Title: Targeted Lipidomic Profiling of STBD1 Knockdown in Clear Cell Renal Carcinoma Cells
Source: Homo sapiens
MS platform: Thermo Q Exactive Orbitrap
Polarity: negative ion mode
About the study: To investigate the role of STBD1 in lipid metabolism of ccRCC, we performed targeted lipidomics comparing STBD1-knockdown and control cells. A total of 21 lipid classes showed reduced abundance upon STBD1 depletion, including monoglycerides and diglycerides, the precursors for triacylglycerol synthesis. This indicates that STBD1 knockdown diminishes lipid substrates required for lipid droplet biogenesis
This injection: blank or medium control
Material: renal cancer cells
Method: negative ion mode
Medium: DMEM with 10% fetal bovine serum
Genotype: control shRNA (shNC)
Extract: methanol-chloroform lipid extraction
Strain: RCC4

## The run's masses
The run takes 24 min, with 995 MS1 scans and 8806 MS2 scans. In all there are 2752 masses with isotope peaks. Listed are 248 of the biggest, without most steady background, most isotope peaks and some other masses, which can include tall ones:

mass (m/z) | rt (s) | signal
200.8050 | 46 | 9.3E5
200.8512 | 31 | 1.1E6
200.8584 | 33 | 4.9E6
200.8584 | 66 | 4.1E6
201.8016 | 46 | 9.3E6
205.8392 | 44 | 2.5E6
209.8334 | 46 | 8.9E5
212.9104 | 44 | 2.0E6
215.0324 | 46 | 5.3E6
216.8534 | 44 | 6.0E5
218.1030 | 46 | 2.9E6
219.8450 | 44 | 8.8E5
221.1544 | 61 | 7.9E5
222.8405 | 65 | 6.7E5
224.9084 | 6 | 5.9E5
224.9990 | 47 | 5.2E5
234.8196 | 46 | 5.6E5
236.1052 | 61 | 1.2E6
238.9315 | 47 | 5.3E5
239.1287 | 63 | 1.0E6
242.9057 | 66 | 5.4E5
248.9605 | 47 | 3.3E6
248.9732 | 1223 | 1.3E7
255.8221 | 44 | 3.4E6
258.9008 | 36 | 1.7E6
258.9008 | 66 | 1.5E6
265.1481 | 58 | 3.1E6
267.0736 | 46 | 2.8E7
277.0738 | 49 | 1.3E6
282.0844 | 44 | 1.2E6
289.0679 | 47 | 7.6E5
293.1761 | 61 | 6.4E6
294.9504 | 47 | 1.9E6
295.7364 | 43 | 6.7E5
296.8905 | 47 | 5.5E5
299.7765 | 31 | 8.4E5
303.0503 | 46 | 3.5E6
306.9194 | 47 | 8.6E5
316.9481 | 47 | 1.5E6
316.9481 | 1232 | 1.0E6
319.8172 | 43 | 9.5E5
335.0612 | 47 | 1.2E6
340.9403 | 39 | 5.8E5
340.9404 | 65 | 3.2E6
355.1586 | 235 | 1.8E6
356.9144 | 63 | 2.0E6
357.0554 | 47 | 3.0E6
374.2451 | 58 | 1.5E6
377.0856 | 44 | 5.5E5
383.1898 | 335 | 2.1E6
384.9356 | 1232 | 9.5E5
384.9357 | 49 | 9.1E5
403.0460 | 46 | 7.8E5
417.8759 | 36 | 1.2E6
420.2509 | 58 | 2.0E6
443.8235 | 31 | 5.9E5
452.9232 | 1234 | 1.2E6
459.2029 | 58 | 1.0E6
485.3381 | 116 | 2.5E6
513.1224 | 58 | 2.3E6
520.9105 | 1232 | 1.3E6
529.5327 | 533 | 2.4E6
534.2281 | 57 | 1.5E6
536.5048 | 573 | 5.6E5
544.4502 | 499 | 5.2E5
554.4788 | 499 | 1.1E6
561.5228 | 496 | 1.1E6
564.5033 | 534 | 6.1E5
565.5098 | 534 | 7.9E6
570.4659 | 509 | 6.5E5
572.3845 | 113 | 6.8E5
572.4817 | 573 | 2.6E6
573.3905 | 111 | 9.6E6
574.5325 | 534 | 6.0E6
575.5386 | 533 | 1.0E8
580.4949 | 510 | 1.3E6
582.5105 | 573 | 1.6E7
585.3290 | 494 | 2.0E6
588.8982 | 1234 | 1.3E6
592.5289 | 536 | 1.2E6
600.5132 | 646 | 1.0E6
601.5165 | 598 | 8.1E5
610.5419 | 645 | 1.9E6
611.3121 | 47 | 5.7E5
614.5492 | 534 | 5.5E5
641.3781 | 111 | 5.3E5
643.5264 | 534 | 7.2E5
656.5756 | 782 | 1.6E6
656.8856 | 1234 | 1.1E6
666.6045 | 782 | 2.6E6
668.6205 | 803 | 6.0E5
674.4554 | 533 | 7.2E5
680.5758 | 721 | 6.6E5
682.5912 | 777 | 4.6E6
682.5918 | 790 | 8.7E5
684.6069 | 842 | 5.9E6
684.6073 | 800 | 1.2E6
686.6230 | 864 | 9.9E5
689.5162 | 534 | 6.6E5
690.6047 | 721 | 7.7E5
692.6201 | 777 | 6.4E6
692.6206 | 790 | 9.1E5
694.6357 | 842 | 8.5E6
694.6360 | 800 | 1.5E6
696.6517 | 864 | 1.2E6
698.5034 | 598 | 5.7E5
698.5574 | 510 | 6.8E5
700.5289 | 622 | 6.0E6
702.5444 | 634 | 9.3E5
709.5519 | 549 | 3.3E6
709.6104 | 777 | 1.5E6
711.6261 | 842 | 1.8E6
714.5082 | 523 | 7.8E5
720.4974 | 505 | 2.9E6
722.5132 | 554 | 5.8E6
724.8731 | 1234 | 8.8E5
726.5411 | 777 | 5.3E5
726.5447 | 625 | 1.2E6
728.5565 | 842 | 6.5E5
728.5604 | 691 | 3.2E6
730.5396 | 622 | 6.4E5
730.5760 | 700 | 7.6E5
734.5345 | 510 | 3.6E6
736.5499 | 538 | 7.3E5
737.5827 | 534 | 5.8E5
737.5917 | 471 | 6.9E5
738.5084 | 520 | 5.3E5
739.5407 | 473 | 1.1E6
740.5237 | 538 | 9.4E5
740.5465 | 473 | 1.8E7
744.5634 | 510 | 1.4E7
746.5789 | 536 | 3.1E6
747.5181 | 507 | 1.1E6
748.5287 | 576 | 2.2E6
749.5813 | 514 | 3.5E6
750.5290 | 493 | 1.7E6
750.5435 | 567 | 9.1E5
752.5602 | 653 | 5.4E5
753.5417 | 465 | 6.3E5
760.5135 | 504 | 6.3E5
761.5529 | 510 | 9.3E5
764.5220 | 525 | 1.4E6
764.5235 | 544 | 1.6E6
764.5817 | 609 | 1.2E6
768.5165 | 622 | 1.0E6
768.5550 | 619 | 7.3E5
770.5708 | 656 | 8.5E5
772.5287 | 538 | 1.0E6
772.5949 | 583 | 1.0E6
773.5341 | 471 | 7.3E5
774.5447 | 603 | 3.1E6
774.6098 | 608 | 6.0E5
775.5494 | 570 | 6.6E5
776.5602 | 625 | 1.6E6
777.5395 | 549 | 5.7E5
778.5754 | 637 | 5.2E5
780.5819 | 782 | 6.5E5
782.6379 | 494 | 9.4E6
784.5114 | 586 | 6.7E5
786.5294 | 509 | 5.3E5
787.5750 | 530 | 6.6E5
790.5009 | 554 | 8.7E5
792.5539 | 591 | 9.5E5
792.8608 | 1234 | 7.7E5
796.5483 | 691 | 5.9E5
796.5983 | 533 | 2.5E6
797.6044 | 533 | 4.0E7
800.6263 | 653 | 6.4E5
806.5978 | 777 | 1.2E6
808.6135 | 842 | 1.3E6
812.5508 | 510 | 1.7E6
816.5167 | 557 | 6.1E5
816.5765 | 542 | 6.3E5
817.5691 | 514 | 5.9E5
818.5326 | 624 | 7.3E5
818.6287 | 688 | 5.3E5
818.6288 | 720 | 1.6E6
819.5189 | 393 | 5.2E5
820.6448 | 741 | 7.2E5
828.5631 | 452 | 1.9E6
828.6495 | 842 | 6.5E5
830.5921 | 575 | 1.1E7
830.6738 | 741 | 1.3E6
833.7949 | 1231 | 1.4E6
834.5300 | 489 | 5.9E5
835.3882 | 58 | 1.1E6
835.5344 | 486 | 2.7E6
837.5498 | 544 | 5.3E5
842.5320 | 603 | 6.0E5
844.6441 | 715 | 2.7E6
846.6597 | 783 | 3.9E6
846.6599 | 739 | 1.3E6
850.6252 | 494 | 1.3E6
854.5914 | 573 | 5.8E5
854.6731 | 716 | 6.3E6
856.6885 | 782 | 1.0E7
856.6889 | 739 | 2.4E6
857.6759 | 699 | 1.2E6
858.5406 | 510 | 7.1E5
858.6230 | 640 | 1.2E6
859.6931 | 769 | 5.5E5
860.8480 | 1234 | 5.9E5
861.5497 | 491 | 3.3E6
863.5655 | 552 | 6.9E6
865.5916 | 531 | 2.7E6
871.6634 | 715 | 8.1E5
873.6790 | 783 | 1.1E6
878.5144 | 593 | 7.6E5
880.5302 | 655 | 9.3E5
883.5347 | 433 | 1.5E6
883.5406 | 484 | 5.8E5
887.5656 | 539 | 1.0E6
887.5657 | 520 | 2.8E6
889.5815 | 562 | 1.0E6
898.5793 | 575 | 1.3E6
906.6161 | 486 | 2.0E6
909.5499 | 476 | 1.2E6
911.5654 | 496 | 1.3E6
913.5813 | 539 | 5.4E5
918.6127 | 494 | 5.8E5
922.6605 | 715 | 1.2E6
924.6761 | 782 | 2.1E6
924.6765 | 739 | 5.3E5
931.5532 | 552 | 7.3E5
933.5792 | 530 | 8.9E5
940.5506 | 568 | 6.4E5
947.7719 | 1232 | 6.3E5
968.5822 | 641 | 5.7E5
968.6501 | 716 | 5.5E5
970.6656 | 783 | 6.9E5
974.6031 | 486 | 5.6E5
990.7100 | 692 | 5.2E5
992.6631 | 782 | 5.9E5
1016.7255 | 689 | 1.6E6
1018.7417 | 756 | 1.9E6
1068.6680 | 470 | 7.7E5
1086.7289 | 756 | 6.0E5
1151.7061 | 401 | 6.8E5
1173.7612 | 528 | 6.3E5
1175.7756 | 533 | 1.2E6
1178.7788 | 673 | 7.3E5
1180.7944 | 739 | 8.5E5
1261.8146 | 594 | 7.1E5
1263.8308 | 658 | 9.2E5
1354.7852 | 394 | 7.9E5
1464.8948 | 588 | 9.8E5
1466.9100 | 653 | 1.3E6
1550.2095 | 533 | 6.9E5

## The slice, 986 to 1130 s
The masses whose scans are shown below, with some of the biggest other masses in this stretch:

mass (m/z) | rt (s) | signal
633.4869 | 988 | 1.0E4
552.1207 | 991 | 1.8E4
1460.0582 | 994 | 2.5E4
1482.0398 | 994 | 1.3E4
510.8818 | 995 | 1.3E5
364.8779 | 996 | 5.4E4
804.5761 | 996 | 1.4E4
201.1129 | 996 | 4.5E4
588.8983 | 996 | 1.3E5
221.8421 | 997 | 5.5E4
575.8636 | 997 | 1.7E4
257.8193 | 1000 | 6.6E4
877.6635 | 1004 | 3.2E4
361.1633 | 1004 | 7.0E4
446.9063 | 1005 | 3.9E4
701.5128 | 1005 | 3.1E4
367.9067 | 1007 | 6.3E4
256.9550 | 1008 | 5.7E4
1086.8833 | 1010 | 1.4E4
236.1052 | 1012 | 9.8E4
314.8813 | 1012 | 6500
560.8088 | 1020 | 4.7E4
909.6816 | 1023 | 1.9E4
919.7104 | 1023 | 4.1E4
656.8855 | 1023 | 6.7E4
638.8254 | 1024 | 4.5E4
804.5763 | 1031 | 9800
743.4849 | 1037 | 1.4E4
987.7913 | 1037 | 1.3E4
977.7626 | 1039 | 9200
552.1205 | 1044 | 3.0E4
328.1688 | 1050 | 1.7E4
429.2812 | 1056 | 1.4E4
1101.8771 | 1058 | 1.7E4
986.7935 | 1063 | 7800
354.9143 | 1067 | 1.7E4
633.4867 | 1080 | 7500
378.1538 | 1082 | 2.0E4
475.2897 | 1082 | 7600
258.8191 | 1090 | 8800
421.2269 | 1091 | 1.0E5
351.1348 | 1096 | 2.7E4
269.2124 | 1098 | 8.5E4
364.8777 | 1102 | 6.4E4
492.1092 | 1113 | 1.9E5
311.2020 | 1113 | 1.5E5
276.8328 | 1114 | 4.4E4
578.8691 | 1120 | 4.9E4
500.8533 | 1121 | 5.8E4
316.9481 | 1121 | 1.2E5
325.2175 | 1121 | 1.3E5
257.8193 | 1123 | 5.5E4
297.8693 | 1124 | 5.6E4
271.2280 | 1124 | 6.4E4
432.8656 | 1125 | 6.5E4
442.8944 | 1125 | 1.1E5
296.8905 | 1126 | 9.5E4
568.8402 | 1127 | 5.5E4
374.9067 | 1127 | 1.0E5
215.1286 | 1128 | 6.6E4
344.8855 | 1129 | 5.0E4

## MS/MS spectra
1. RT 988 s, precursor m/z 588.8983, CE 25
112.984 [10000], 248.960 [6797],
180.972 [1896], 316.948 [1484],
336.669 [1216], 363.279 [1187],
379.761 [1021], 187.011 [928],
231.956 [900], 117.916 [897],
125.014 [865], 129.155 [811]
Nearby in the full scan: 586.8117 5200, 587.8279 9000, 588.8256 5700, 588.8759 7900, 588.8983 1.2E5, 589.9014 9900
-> Likely inorganic or metal-containing ion. Estimated probability 0.80.

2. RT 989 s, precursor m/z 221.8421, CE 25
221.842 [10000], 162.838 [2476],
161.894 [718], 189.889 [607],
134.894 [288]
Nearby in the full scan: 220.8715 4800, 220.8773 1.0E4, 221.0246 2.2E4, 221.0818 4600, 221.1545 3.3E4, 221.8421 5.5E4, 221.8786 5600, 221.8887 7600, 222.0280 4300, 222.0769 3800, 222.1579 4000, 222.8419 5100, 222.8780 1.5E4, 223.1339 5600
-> Likely inorganic or metal-containing ion. Estimated probability 0.80.

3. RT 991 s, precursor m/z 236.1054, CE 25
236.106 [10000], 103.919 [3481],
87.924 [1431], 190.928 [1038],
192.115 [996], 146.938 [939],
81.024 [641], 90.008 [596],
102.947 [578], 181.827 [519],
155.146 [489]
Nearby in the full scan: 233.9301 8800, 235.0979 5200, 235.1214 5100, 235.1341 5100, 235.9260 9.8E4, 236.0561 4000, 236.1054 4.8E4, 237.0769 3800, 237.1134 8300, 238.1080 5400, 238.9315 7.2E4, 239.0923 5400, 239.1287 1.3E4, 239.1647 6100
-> Likely inorganic or metal-containing ion. Estimated probability 0.80. The spectrum may be mixed.

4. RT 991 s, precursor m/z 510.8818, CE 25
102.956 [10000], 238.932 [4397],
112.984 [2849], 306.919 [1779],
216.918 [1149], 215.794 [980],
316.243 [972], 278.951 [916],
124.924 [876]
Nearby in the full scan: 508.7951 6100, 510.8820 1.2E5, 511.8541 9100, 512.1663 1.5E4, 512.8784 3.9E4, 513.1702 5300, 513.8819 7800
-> Likely inorganic or metal-containing ion. Estimated probability 0.80.

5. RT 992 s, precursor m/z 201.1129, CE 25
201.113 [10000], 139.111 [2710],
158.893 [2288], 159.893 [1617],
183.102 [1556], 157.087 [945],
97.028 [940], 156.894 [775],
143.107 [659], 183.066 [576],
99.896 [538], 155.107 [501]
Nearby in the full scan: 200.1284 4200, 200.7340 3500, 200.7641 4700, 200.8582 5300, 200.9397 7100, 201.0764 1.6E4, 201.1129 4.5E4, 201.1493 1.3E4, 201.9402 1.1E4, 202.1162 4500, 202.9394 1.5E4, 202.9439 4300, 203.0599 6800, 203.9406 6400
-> Tentative composition C10H17O4-. The call may need more than this one scan. The spectrum may be mixed.

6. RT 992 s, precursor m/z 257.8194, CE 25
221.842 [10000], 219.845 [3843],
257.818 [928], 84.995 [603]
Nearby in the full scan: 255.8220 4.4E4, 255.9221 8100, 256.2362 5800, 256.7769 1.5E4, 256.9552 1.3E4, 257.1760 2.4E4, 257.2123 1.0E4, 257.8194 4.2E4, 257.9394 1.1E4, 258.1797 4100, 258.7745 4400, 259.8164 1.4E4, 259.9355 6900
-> Likely inorganic or metal-containing ion. A better scan would help confirm this. Estimated probability 0.78.

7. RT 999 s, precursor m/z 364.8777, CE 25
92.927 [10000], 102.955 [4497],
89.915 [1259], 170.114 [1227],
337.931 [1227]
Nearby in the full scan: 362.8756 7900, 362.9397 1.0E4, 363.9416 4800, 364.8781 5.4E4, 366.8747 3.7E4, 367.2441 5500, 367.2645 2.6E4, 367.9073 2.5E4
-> Likely inorganic or metal-containing ion. Estimated probability 0.65.

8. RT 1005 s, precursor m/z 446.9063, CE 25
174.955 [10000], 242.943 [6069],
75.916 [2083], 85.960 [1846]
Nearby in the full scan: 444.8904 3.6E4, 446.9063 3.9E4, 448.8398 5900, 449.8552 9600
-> Likely inorganic or metal-containing ion. Estimated probability 0.65.

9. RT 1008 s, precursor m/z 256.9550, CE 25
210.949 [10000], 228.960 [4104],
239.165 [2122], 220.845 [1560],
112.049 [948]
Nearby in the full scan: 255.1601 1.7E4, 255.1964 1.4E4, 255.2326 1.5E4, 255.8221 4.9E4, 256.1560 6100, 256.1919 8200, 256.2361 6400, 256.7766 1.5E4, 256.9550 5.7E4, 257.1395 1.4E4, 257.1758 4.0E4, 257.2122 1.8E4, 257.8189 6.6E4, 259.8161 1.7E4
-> Likely inorganic or metal-containing ion. Estimated probability 0.80. The spectrum may be mixed.

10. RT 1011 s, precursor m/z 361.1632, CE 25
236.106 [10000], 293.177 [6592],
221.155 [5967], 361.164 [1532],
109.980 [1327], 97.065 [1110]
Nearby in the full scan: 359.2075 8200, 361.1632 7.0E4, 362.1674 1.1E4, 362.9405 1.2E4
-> Likely formula C17H26O4 ([M-H+HCOONa]-, ion C18H26NaO6-). This ion alone may not settle the call. Estimated probability 0.83.

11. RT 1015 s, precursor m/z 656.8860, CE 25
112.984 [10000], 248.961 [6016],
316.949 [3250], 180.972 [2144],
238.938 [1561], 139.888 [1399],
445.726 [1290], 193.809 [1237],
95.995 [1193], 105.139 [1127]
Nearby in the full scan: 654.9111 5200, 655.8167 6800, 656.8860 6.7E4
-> Likely inorganic or metal-containing ion. Estimated probability 0.80.

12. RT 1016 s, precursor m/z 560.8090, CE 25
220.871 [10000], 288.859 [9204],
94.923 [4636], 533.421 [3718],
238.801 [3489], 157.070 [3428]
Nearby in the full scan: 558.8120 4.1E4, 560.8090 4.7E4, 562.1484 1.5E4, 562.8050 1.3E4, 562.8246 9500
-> Likely inorganic or metal-containing ion. Estimated probability 0.80.

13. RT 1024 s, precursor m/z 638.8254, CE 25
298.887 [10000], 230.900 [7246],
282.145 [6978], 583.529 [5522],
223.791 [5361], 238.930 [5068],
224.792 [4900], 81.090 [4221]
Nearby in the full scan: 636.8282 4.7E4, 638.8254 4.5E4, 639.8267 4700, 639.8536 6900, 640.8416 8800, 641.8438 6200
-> Likely inorganic or metal-containing ion. Estimated probability 0.65.

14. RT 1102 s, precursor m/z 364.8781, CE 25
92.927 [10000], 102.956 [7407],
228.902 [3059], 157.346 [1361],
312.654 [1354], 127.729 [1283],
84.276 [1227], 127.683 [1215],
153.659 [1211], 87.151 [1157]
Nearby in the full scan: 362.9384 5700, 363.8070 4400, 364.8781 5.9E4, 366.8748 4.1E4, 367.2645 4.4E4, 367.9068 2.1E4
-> Likely inorganic or metal-containing ion. A better scan would help confirm this. Estimated probability 0.78.

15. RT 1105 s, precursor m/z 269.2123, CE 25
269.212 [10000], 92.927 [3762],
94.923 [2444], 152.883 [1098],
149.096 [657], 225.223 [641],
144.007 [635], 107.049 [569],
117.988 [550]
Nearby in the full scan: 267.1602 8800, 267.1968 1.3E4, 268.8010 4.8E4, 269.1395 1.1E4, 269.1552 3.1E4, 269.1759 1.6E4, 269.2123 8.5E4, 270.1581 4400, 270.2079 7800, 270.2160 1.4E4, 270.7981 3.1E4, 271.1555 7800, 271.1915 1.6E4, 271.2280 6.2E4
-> Tentative composition C16H29O3-. The call may need more than this one scan. The spectrum may be mixed.

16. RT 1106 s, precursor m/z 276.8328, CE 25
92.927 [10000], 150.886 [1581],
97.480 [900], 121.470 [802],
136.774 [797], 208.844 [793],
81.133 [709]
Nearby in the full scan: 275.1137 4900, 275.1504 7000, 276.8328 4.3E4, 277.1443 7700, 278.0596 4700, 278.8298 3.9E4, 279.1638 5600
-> Likely inorganic or metal-containing ion. Estimated probability 0.80.

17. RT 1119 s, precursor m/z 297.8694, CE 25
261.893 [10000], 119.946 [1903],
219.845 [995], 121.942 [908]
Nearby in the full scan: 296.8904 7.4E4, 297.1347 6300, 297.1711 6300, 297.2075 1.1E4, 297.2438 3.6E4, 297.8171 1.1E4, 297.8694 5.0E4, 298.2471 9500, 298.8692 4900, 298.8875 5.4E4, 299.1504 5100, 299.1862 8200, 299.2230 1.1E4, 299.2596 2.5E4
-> Likely inorganic or metal-containing ion. Estimated probability 0.80.

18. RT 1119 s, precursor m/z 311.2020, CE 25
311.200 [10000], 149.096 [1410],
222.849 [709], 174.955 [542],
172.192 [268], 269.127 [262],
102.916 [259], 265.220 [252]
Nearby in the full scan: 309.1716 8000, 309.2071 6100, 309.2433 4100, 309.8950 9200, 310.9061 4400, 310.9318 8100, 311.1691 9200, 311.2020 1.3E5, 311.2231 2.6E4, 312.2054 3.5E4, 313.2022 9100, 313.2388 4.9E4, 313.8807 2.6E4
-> Likely formula C21H28O2 ([M-H]-, ion C21H27O2-).

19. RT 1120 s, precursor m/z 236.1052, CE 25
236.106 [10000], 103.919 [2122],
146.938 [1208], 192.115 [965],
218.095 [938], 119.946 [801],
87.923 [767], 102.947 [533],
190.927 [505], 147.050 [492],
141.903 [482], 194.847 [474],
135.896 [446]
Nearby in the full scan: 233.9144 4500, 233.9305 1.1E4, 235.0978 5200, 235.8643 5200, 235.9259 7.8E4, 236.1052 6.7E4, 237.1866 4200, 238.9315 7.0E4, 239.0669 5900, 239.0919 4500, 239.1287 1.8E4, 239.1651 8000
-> Likely inorganic or metal-containing ion. A better scan would help confirm this. Estimated probability 0.78. The spectrum may be mixed.

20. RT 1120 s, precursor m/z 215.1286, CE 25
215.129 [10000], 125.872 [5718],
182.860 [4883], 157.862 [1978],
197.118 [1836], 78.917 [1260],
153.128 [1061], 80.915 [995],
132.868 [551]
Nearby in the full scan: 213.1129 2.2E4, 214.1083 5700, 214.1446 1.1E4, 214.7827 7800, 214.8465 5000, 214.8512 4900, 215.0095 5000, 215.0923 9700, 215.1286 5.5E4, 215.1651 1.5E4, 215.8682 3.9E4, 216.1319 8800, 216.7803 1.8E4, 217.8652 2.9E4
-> Tentative composition C11H19O4-. A better scan would help confirm this.

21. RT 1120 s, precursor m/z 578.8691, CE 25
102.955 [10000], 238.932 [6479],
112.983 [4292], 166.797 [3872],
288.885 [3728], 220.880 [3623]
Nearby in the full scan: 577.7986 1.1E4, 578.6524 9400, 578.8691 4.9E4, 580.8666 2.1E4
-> Likely inorganic or metal-containing ion. A better scan would help confirm this. Estimated probability 0.78.

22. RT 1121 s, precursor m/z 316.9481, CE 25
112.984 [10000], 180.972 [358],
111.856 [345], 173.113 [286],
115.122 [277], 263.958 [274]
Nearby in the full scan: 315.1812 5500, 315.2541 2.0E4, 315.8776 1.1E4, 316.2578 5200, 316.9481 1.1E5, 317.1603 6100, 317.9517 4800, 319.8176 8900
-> Likely inorganic or metal-containing ion. Estimated probability 0.65.

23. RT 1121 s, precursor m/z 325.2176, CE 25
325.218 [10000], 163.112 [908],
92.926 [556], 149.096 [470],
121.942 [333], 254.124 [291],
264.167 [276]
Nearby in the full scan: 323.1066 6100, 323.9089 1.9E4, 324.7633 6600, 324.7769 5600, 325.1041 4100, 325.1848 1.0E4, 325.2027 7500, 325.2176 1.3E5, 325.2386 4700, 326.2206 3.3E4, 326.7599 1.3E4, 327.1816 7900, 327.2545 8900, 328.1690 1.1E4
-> Tentative composition C22H29O2-.

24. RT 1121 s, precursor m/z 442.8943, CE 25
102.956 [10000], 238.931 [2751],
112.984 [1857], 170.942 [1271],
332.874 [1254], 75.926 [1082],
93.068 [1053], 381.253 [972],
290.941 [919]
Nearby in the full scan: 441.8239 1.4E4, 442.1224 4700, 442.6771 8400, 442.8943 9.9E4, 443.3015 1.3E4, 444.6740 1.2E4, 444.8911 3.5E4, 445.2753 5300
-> Likely inorganic or metal-containing ion. Estimated probability 0.80.

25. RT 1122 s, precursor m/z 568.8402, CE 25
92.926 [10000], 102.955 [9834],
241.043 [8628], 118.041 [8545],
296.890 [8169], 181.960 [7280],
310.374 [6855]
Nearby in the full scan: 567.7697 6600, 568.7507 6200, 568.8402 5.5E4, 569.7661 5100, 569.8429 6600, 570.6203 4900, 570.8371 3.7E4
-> Likely inorganic or metal-containing ion. A better scan would help confirm this. Estimated probability 0.78.

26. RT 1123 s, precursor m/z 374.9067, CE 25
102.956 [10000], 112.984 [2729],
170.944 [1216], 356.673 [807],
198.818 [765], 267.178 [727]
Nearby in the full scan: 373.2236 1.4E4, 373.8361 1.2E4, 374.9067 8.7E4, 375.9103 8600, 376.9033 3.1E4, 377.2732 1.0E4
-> Likely salt cluster ion: C5H5O10ClNa5-. Estimated probability 0.97.

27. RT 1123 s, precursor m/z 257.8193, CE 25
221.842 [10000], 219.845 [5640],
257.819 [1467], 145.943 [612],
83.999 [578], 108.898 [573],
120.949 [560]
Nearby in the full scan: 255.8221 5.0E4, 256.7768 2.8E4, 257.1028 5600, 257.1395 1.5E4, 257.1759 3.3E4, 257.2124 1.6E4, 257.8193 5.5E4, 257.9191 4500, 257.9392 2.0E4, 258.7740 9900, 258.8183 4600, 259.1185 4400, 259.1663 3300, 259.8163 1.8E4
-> Likely inorganic or metal-containing ion. A better scan would help confirm this. Estimated probability 0.78.

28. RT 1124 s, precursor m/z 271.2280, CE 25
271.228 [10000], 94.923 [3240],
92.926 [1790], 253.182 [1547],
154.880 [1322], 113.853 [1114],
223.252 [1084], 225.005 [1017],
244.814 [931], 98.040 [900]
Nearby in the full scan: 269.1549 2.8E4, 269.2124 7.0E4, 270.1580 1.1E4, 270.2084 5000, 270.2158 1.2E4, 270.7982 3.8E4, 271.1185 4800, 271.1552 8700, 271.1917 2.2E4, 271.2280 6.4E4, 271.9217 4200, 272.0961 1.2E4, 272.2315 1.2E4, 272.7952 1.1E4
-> Tentative composition C16H31O3-. A better scan would help confirm this. The spectrum may be mixed.

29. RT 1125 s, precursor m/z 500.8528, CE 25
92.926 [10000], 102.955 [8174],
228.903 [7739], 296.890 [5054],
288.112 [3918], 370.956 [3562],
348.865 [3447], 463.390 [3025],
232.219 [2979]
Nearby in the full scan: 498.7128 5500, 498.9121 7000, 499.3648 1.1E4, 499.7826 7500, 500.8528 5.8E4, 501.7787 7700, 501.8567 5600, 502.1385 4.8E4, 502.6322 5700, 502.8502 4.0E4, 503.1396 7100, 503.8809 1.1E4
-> Likely inorganic or metal-containing ion. Estimated probability 0.80.

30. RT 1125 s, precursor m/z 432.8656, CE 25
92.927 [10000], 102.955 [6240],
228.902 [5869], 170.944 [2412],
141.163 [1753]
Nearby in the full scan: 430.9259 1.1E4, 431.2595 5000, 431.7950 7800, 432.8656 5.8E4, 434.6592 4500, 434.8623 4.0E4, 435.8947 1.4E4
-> Likely inorganic or metal-containing ion. Estimated probability 0.80.

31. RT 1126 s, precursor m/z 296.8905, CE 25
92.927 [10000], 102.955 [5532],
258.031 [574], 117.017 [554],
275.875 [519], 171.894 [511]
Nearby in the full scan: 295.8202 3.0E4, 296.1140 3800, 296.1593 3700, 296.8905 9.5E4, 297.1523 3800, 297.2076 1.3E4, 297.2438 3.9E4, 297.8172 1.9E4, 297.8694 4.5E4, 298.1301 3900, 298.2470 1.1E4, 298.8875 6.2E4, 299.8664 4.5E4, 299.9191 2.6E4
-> Likely inorganic or metal-containing ion. Estimated probability 0.65.

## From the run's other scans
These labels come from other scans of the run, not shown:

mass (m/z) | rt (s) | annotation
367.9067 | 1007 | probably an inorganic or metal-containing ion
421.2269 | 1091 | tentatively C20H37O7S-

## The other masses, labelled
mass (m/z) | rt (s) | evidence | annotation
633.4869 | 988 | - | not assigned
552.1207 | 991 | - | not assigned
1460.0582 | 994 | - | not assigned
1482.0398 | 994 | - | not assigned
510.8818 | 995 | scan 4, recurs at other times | probably an inorganic or metal-containing ion (perhaps background, or a peak's tail)
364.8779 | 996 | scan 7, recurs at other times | probably an inorganic or metal-containing ion (perhaps background, or a peak's tail)
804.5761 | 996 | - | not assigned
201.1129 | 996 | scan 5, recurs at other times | tentatively C10H17O4- (the spectrum may be mixed) (perhaps background, or a peak's tail)
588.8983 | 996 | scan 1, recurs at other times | probably an inorganic or metal-containing ion (perhaps background, or a peak's tail)
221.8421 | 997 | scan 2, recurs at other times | probably an inorganic or metal-containing ion (perhaps background, or a peak's tail)
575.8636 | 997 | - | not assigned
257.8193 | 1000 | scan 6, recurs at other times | probably an inorganic or metal-containing ion (perhaps background, or a peak's tail)
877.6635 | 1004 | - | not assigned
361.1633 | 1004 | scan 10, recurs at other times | probably C17H26O4 [M-H+HCOONa]- (perhaps background, or a peak's tail)
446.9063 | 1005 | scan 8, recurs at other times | probably an inorganic or metal-containing ion (perhaps background, or a peak's tail)
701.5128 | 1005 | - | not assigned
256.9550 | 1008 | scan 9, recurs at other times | probably an inorganic or metal-containing ion (perhaps background, or a peak's tail)
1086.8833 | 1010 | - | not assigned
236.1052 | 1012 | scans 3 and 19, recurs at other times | probably an inorganic or metal-containing ion (perhaps background, or a peak's tail)
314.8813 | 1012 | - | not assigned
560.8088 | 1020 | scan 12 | probably an inorganic or metal-containing ion
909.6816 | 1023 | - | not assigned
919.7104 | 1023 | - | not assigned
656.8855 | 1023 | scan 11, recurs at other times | probably an inorganic or metal-containing ion (perhaps background, or a peak's tail)
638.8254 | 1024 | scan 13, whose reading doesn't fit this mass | not assigned
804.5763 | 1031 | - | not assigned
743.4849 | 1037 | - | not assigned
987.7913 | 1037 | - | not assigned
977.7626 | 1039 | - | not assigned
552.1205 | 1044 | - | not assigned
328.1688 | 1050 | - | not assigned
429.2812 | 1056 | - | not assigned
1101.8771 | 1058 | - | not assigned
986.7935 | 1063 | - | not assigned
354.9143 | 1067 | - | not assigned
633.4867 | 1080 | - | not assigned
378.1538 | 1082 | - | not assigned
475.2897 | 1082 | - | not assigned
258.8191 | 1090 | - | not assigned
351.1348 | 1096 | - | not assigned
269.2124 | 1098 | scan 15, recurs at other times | tentatively C16H29O3- (the spectrum may be mixed) (perhaps background, or a peak's tail)
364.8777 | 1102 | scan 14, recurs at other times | probably an inorganic or metal-containing ion (perhaps background, or a peak's tail)
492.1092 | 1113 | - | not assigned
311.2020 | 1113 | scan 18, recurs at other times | probably C21H28O2 [M-H]- (perhaps background, or a peak's tail)
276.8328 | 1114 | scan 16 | probably an inorganic or metal-containing ion
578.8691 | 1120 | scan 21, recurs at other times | probably an inorganic or metal-containing ion (perhaps background, or a peak's tail)
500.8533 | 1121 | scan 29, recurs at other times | probably an inorganic or metal-containing ion (perhaps background, or a peak's tail)
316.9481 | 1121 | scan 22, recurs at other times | probably an inorganic or metal-containing ion (perhaps background, or a peak's tail)
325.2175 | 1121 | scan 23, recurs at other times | tentatively C22H29O2- (perhaps background, or a peak's tail)
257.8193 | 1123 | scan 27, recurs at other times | probably an inorganic or metal-containing ion (perhaps background, or a peak's tail)
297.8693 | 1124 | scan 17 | probably an inorganic or metal-containing ion
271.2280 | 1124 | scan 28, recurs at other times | tentatively C16H31O3- (the spectrum may be mixed) (perhaps background, or a peak's tail)
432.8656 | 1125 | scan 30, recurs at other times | probably an inorganic or metal-containing ion (perhaps background, or a peak's tail)
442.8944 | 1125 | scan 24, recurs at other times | probably an inorganic or metal-containing ion (perhaps background, or a peak's tail)
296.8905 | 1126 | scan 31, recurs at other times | probably an inorganic or metal-containing ion (perhaps background, or a peak's tail)
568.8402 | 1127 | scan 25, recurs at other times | probably an inorganic or metal-containing ion (perhaps background, or a peak's tail)
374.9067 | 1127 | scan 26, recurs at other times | probably a salt cluster ion (perhaps background, or a peak's tail)
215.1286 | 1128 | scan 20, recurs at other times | tentatively C11H19O4- (perhaps background, or a peak's tail)
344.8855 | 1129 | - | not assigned